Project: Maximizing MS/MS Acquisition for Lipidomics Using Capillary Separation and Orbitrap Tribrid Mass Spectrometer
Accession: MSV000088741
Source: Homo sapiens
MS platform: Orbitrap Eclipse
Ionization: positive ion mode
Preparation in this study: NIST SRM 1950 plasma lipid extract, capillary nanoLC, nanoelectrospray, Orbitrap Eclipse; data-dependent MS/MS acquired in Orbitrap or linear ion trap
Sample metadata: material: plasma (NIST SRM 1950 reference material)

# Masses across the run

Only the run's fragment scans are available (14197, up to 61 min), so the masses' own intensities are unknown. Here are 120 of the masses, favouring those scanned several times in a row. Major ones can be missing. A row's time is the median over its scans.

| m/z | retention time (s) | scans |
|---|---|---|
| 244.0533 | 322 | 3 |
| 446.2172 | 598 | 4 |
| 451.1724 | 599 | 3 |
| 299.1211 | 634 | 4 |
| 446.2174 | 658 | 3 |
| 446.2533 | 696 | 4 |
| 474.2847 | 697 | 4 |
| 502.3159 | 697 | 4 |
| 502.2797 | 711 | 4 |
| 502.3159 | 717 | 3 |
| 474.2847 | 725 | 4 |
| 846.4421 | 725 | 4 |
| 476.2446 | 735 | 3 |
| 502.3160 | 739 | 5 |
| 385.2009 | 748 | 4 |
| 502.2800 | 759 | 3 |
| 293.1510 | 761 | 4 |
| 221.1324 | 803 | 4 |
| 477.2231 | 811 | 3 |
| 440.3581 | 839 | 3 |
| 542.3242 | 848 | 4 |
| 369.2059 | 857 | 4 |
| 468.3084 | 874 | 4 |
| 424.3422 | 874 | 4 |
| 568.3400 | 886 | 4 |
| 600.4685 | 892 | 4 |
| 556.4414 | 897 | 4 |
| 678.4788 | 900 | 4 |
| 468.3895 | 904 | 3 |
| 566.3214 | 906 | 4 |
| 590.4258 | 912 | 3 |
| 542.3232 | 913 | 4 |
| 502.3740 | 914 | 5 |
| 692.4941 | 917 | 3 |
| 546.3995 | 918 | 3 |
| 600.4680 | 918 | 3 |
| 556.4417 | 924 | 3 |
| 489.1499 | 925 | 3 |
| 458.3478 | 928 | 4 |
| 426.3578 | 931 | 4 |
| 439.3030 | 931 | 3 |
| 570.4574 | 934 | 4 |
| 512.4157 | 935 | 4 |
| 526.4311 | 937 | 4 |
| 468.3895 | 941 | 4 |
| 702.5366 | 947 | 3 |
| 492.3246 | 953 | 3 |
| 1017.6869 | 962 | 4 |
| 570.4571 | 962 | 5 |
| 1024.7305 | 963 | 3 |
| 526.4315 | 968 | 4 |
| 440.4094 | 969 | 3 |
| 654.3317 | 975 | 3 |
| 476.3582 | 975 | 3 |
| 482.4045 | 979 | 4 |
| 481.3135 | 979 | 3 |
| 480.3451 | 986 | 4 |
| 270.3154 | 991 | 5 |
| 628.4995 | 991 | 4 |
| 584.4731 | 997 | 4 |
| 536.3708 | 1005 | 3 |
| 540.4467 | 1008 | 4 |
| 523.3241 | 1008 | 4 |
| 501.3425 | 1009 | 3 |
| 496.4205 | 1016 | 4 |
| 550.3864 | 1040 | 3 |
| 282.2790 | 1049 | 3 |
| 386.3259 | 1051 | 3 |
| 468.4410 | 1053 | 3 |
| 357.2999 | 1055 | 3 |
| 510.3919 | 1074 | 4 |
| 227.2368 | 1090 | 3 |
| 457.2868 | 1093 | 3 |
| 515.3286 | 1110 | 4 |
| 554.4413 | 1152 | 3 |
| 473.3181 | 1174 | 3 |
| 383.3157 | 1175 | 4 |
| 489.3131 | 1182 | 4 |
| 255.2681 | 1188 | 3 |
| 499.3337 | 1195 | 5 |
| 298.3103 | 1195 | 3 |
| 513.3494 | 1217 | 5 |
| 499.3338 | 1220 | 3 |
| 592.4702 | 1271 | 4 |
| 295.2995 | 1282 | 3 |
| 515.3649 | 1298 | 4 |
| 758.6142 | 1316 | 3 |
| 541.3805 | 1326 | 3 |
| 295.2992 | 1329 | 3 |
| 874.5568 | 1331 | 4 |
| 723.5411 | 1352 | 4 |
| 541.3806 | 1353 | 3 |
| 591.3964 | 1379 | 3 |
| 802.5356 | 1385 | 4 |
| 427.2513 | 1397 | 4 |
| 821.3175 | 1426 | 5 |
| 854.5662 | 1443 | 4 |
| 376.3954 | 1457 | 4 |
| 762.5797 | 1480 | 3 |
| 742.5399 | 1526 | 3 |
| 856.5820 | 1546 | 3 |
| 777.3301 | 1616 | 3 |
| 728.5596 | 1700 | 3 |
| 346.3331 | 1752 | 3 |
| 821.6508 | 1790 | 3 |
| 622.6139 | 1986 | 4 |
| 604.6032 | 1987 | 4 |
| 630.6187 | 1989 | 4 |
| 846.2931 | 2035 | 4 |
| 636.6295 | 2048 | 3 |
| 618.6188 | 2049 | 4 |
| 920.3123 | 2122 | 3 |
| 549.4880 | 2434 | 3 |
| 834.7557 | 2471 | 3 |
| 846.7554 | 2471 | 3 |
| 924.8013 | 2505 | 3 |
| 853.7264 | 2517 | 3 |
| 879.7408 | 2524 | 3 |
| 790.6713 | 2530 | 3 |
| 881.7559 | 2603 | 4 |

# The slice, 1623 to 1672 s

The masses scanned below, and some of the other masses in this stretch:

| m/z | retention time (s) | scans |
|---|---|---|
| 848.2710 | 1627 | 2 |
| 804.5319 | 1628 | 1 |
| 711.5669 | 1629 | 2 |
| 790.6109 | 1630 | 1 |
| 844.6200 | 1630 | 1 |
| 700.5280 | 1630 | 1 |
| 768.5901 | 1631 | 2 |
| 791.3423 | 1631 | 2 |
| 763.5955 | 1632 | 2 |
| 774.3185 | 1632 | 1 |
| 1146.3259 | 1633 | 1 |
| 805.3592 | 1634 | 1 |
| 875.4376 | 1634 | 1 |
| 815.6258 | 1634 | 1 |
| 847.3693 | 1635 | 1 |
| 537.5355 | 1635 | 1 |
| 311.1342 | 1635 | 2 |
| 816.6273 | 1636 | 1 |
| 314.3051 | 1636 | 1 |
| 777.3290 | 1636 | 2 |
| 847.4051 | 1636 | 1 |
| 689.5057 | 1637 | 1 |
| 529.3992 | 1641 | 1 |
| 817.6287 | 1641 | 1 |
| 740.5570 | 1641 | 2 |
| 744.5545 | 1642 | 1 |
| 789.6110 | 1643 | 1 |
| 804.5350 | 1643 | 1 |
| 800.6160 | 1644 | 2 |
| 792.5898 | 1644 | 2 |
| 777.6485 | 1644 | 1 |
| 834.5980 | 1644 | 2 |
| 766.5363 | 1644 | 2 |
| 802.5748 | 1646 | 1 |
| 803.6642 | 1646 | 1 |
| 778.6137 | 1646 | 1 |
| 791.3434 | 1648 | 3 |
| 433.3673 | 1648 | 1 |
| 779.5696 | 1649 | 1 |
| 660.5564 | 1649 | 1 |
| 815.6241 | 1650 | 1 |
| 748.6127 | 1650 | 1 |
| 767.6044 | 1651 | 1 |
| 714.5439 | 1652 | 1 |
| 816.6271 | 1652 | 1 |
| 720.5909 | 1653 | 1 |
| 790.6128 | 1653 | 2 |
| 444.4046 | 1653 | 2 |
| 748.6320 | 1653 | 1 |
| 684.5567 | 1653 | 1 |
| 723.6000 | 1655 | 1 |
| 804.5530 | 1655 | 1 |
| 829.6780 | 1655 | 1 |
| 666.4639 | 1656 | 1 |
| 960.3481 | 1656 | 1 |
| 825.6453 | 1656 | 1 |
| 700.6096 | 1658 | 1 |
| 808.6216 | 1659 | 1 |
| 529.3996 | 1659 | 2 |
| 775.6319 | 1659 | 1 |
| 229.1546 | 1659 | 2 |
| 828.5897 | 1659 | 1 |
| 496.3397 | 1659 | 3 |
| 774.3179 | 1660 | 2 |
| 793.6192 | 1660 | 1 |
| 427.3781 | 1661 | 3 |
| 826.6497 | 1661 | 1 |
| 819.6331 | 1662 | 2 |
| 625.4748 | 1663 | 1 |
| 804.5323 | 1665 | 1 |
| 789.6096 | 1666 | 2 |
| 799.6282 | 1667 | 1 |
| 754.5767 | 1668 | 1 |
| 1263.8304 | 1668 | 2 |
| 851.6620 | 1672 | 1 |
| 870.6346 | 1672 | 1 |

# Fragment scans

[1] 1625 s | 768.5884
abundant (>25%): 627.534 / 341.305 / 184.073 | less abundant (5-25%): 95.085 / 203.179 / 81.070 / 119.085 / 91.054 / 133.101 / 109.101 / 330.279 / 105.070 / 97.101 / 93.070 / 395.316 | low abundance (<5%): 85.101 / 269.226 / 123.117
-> Lipid: PC O-36:4 (C44H82NO7P, [M+H]+).
Fragment ions: 81.070 C6H9+; 85.101 C6H13+; 91.054 C7H7+; 93.070 C7H9+; 95.085 C7H11+; 97.101 C7H13+; 105.070 C8H9+; 109.101 C8H13+; 119.085 C9H11+; 123.117 C9H15+; 133.101 C10H13+; 184.073 C5H15NO4P+; 203.179 C15H23+; 269.226 C20H29+; 330.279 C22H36NO+; 341.305 C21H41O3+; 395.316 C24H43O4+; 627.534 C41H71O4+

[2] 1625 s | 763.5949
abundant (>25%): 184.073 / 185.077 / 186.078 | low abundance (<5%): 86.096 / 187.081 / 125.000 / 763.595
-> Best ion formula, uncertain: C41H84N2O8P+. (p = 0.68).
Fragment ions: 86.096 C5H12N+; 184.073 C5H15NO4P+; 763.595 C41H84N2O8P+ (precursor)

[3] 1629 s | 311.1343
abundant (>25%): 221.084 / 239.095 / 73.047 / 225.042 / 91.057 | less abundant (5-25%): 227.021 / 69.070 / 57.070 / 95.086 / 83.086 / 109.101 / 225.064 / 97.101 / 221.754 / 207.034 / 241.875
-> Likely siloxane background ion. (p = 0.95)

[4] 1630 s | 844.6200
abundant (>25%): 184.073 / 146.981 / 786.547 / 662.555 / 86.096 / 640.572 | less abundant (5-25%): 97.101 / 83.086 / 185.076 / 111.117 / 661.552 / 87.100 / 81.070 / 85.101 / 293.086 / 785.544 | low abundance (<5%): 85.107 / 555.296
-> Fragments with one fitting formula: 111.117 C8H15+, 97.101 C7H13+, 86.096 C5H12N+, 85.101 C6H13+, 83.086 C6H11+, 81.070 C6H9+. No formula scored well. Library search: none.

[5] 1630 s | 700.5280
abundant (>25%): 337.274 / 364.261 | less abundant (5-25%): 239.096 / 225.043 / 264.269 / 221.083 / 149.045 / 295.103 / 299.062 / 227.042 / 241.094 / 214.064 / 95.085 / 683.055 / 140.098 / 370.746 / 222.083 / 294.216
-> The ion is C39H75NO7P+. (p = 1.00). Likely class: Glycerophospholipids.
Fragment ions: 95.085 C7H11+; 221.083 C15H11NO+•; 337.274 C21H37O3+

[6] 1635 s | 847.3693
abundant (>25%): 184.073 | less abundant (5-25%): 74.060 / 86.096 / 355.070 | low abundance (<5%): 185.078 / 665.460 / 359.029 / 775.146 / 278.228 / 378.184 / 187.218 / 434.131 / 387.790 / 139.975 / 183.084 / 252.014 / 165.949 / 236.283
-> Fragments with one fitting formula: 86.096 C5H12N+, 74.060 C3H8NO+. No formula scored well. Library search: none.

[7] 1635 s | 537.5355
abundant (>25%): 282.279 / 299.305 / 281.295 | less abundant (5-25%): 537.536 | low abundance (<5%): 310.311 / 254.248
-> Tentatively N-[2-(hexadecanoylamino)ethyl]hexadecanamide, CCCCCCCCCCCCCCCC(=O)NCCNC(=O)CCCCCCCCCCCCCCC or a related isomer (C34H68N2O2, [M+H]+). (p = 0.57). Likely class: Fatty Acyls.
Fragment ions: 281.295 C18H37N2+; 282.279 C18H36NO+; 299.305 C18H39N2O+; 537.536 C34H69N2O2+ (precursor)

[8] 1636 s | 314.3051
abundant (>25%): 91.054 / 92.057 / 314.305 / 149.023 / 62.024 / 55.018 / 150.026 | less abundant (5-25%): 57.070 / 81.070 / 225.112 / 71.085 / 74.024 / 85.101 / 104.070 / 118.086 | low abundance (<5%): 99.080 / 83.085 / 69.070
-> C19H40NO2+; most likely C19H39NO2 as [M+H]+. No structure assigned. (p = 0.86).
Fragment ions: 55.018 C3H3O+; 57.070 C4H9+; 62.024 CH4NO2+; 71.085 C5H11+; 74.024 C2H4NO2+; 81.070 C6H9+; 83.085 C6H11+; 85.101 C6H13+; 91.054 C7H7+; 99.080 C6H11O+; 104.070 C4H10NO2+; 118.086 C5H12NO2+ (C14H28 lost); 314.305 C19H40NO2+ (precursor)

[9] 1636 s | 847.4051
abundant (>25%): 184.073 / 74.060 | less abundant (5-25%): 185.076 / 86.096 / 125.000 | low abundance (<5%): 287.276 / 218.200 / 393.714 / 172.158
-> Fragments with one fitting formula: 86.096 C5H12N+, 74.060 C3H8NO+. No formula scored well. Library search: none.

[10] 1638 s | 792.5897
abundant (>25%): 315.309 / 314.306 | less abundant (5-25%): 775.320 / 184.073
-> Best ion formula, uncertain: C46H83NO7P+. This scan alone may not settle the call. Some main peaks are unassigned, so the spectrum may be mixed.

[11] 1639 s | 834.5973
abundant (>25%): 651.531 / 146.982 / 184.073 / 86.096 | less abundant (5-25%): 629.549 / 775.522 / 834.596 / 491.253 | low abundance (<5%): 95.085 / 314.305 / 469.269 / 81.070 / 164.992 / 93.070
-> C46H86NNaO8P+; most likely C46H86NO8P as [M+Na]+. No structure assigned. (p = 0.81). Likely class: Glycerophospholipids.
Fragment ions: 86.096 C5H12N+; 146.982 C2H5NaO4P+; 491.253 C25H41NaO6P+; 629.549 C41H73O4+; 775.522 C43H77NaO8P+ (C3H9N lost); 834.596 C46H86NNaO8P+ (precursor)

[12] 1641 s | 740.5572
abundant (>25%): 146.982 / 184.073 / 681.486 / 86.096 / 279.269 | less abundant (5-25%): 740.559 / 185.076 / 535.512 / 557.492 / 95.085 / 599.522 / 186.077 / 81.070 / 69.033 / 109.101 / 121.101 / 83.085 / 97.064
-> Best ion formula, uncertain: C40H80NNaO7P+. (p = 0.88). Likely class: Glycerophospholipids.
Fragment ions: 69.033 C4H5O+; 81.070 C6H9+; 83.085 C6H11+; 86.096 C5H12N+; 95.085 C7H11+; 97.064 C6H9O+; 109.101 C8H13+; 121.101 C9H13+; 146.982 C2H5NaO4P+; 557.492 C37H65O3+; 740.559 C40H80NNaO7P+ (precursor)

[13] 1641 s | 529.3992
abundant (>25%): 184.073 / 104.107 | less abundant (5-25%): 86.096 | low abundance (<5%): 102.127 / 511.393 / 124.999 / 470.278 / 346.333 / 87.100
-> Fragments with one fitting formula: 104.107 C5H14NO+, 86.096 C5H12N+. Often a marker: 104.107 (choline); isomers are possible. No formula scored well. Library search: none.

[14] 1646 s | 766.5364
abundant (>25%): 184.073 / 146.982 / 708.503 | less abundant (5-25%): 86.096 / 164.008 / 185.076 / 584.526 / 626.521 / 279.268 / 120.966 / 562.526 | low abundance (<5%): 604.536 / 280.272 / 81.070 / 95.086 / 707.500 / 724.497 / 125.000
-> Best ion formula, uncertain: C41H78NNaO8P+. (p = 0.58).
Fragment ions: 86.096 C5H12N+; 146.982 C2H5NaO4P+; 164.008 C2H8NNaO4P+; 279.268 C19H35O+; 626.521 C35H74NNaO4P+ (C6H4O4 lost)

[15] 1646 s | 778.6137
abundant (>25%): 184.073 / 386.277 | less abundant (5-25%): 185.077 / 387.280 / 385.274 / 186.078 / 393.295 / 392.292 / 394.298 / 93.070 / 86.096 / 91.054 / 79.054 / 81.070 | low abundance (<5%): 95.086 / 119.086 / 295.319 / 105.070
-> Fragments with one fitting formula: 93.070 C7H9+, 91.054 C7H7+, 86.096 C5H12N+, 81.070 C6H9+, 79.054 C6H7+. No formula scored well. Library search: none.

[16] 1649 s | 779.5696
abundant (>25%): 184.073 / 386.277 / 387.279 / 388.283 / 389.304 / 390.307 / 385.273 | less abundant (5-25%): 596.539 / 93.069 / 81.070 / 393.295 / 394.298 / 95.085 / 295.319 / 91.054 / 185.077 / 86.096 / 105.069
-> Best ion formula, uncertain: C44H80N2O7P+. (p = 0.77).
Fragment ions: 81.070 C6H9+; 86.096 C5H12N+; 91.054 C7H7+; 93.069 C7H9+; 95.085 C7H11+; 105.069 C8H9+; 184.073 C5H15NO4P+; 385.273 C25H37O3+; 388.283 C24H38NO3+; 389.304 C25H41O3+; 596.539 C40H70NO2+ (C4H10NO5P lost)

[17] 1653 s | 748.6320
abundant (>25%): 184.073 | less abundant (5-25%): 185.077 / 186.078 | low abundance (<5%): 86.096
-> Formula candidates: C41H87N3O6P+ 0.45. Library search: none.

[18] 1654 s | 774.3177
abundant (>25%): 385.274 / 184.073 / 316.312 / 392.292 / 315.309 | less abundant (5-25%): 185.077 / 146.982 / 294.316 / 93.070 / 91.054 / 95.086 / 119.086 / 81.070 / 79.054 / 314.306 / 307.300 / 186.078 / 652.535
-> Fragments with one fitting formula: 119.086 C9H11+, 95.086 C7H11+, 93.070 C7H9+, 91.054 C7H7+, 81.070 C6H9+, 79.054 C6H7+. No formula scored well. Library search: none.

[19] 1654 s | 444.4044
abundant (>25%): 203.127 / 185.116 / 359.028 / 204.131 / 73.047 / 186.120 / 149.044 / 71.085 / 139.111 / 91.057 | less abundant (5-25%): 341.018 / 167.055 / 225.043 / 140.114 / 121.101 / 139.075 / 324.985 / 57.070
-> C26H54NO4+; most likely C26H50O4 as [M+NH4]+. No structure assigned. Some main peaks are unassigned, so the spectrum may be mixed.

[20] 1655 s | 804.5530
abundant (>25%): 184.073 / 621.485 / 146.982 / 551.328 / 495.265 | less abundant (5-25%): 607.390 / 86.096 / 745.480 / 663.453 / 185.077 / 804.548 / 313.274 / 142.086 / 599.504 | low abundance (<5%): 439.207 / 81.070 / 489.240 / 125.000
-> Best ion formula, uncertain: C44H80NNaO8P+. (p = 0.62). Likely class: Glycerophospholipids.
Fragment ions: 86.096 C5H12N+; 142.086 C7H12NO2+; 146.982 C2H5NaO4P+; 313.274 C19H37O3+; 663.453 C42H64O4P+; 804.548 C44H80NNaO8P+ (precursor)

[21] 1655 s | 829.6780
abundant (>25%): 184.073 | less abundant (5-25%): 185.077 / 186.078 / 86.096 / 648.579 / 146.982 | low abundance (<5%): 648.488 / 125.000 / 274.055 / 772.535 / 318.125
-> Best ion formula, uncertain: C47H94N2O7P+. (p = 0.64).
Fragment ions: 86.096 C5H12N+; 184.073 C5H15NO4P+

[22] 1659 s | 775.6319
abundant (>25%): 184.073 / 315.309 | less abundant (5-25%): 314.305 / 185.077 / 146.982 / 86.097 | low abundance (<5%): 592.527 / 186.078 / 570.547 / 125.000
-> Best ion formula, uncertain: C43H88N2O7P+. (p = 0.67).
Fragment ions: 86.097 C5H12N+; 184.073 C5H15NO4P+; 314.305 C19H40NO2+; 592.527 C37H70NO4+

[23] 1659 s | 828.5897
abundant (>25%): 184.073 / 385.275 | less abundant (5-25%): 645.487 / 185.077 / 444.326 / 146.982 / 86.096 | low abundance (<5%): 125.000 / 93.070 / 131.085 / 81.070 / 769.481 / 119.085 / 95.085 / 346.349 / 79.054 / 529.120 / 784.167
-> Best ion formula, uncertain: C49H83NO7P+. (p = 0.70).
Fragment ions: 81.070 C6H9+; 86.096 C5H12N+; 93.070 C7H9+; 125.000 C2H6O4P+; 131.085 C10H11+; 184.073 C5H15NO4P+; 385.275 C28H35N+•; 444.326 C31H42NO+; 645.487 C43H65O4+

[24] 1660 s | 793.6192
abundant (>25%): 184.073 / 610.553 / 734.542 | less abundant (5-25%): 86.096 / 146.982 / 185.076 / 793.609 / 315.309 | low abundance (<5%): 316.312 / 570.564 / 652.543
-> Precursor loses C3H9N to 734.542. Fragments with one fitting formula: 86.096 C5H12N+. No formula scored well. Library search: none. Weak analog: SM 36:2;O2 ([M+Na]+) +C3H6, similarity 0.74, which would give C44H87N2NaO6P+.

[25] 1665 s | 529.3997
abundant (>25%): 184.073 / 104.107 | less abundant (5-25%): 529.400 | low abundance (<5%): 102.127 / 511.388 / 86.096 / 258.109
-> Formula only (level 4): ion C32H53N2O4+; adduct uncertain.
Fragment ions: 86.096 C5H12N+; 102.127 C6H16N+; 104.107 C5H14NO+; 511.388 C32H51N2O3+ (H2O lost); 529.400 C32H53N2O4+ (precursor)

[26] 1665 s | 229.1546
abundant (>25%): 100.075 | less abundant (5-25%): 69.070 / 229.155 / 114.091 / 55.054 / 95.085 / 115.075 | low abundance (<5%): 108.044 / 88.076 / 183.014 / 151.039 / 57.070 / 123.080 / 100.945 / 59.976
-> Best ion formula, uncertain: C11H21N2O3+. (p = 0.81).
Fragment ions: 55.054 C4H7+ (C7H14N2O3 lost); 69.070 C5H9+ (C6H12N2O3 lost); 95.085 C7H11+ (C4H10N2O3 lost); 100.075 C5H10NO+ (C6H11NO2 lost); 108.044 C6H6NO+; 114.091 C6H12NO+ (C5H9NO2 lost); 115.075 C6H11O2+ (C5H10N2O lost); 229.155 C11H21N2O3+ (precursor)

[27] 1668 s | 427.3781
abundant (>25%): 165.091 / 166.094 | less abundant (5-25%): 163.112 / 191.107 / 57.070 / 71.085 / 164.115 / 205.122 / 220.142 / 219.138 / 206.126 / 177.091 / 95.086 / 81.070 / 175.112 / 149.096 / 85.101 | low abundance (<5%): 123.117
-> The ion is C26H51O4+. This ion alone may not settle the call. (p = 0.93).
Fragment ions: 57.070 C4H9+; 71.085 C5H11+; 81.070 C6H9+; 85.101 C6H13+; 95.086 C7H11+; 123.117 C9H15+; 149.096 C10H13O+; 163.112 C11H15O+; 165.091 C10H13O2+; 175.112 C12H15O+

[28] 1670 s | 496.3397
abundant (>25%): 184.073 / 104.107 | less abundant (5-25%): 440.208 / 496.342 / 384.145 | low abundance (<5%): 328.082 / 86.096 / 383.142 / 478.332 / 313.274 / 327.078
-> [M+H]+ of LPC 16:0, C24H50NO7P (rule-based lipid annotation).
Fragment ions: 86.096 C5H12N+; 104.107 C5H14NO+; 184.073 C5H15NO4P+; 496.342 C24H51NO7P+ (precursor)

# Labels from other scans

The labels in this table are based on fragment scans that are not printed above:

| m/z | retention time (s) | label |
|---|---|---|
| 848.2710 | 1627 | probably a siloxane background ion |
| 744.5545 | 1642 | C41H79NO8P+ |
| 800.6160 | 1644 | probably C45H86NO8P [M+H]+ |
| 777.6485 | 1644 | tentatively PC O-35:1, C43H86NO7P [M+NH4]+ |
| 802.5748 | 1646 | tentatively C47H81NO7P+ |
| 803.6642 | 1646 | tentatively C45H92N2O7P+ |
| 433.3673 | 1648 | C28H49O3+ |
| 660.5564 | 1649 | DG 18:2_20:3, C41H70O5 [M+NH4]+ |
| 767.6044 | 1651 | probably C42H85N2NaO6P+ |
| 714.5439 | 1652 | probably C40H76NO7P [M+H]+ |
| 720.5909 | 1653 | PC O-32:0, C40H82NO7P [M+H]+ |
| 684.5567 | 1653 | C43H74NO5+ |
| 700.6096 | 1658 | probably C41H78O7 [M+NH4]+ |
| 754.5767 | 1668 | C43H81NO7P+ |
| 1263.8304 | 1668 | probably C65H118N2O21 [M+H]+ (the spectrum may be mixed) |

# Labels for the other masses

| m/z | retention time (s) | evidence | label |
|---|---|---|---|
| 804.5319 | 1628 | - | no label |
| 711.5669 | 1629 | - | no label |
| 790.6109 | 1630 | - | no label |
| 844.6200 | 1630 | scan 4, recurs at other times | no label (perhaps background, or a peak's tail) |
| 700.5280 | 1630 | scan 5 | C39H75NO7P+ |
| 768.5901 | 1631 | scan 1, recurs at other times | PC O-36:4, C44H82NO7P [M+H]+ (perhaps background, or a peak's tail) |
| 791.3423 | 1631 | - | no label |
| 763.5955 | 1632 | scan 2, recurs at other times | tentatively C41H84N2O8P+ (perhaps background, or a peak's tail) |
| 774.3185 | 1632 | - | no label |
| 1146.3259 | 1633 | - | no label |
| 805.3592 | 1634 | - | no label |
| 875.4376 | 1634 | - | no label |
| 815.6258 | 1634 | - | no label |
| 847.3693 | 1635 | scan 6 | no label |
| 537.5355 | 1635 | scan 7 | tentatively N-[2-(hexadecanoylamino)ethyl]hexadecanamide or an isomer, C34H68N2O2 [M+H]+, usually a lab contaminant |
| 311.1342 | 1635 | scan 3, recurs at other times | probably a siloxane background ion (perhaps background, or a peak's tail) |
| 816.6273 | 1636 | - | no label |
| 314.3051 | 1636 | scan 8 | probably C19H39NO2 [M+H]+ |
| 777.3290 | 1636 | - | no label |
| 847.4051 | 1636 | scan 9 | no label |
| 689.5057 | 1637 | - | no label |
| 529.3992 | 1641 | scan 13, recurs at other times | no label (perhaps background, or a peak's tail) |
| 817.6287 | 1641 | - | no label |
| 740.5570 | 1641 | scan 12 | tentatively C40H80NNaO7P+ |
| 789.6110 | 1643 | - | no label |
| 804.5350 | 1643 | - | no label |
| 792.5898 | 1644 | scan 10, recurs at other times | tentatively C46H83NO7P+ (the spectrum may be mixed) (perhaps background, or a peak's tail) |
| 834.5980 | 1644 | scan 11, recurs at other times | probably C46H86NO8P [M+Na]+ (perhaps background, or a peak's tail) |
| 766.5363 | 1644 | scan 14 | tentatively C41H78NNaO8P+ |
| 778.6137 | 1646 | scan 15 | no label |
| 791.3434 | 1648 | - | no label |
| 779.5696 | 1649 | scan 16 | tentatively C44H80N2O7P+ |
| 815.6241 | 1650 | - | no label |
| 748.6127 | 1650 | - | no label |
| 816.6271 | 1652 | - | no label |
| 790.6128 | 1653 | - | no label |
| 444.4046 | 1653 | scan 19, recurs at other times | probably C26H50O4 [M+NH4]+ (the spectrum may be mixed) (perhaps background, or a peak's tail) |
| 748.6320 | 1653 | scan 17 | no label |
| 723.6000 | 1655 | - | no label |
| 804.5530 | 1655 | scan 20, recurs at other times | tentatively C44H80NNaO8P+ (perhaps background, or a peak's tail) |
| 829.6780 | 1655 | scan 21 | tentatively C47H94N2O7P+ |
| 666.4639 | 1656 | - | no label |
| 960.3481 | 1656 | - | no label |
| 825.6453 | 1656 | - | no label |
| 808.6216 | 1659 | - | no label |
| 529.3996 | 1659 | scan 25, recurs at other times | C32H53N2O4+ (perhaps background, or a peak's tail) |
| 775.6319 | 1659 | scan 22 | tentatively C43H88N2O7P+ |
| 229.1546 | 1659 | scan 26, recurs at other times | tentatively C11H21N2O3+ (perhaps background, or a peak's tail) |
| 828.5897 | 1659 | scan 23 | tentatively C49H83NO7P+ |
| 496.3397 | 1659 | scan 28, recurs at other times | LPC 16:0, C24H50NO7P [M+H]+ (perhaps background, or a peak's tail) |
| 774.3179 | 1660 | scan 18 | no label |
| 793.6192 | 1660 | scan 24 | no label |
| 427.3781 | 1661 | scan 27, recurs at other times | probably C26H51O4+ (perhaps background, or a peak's tail) |
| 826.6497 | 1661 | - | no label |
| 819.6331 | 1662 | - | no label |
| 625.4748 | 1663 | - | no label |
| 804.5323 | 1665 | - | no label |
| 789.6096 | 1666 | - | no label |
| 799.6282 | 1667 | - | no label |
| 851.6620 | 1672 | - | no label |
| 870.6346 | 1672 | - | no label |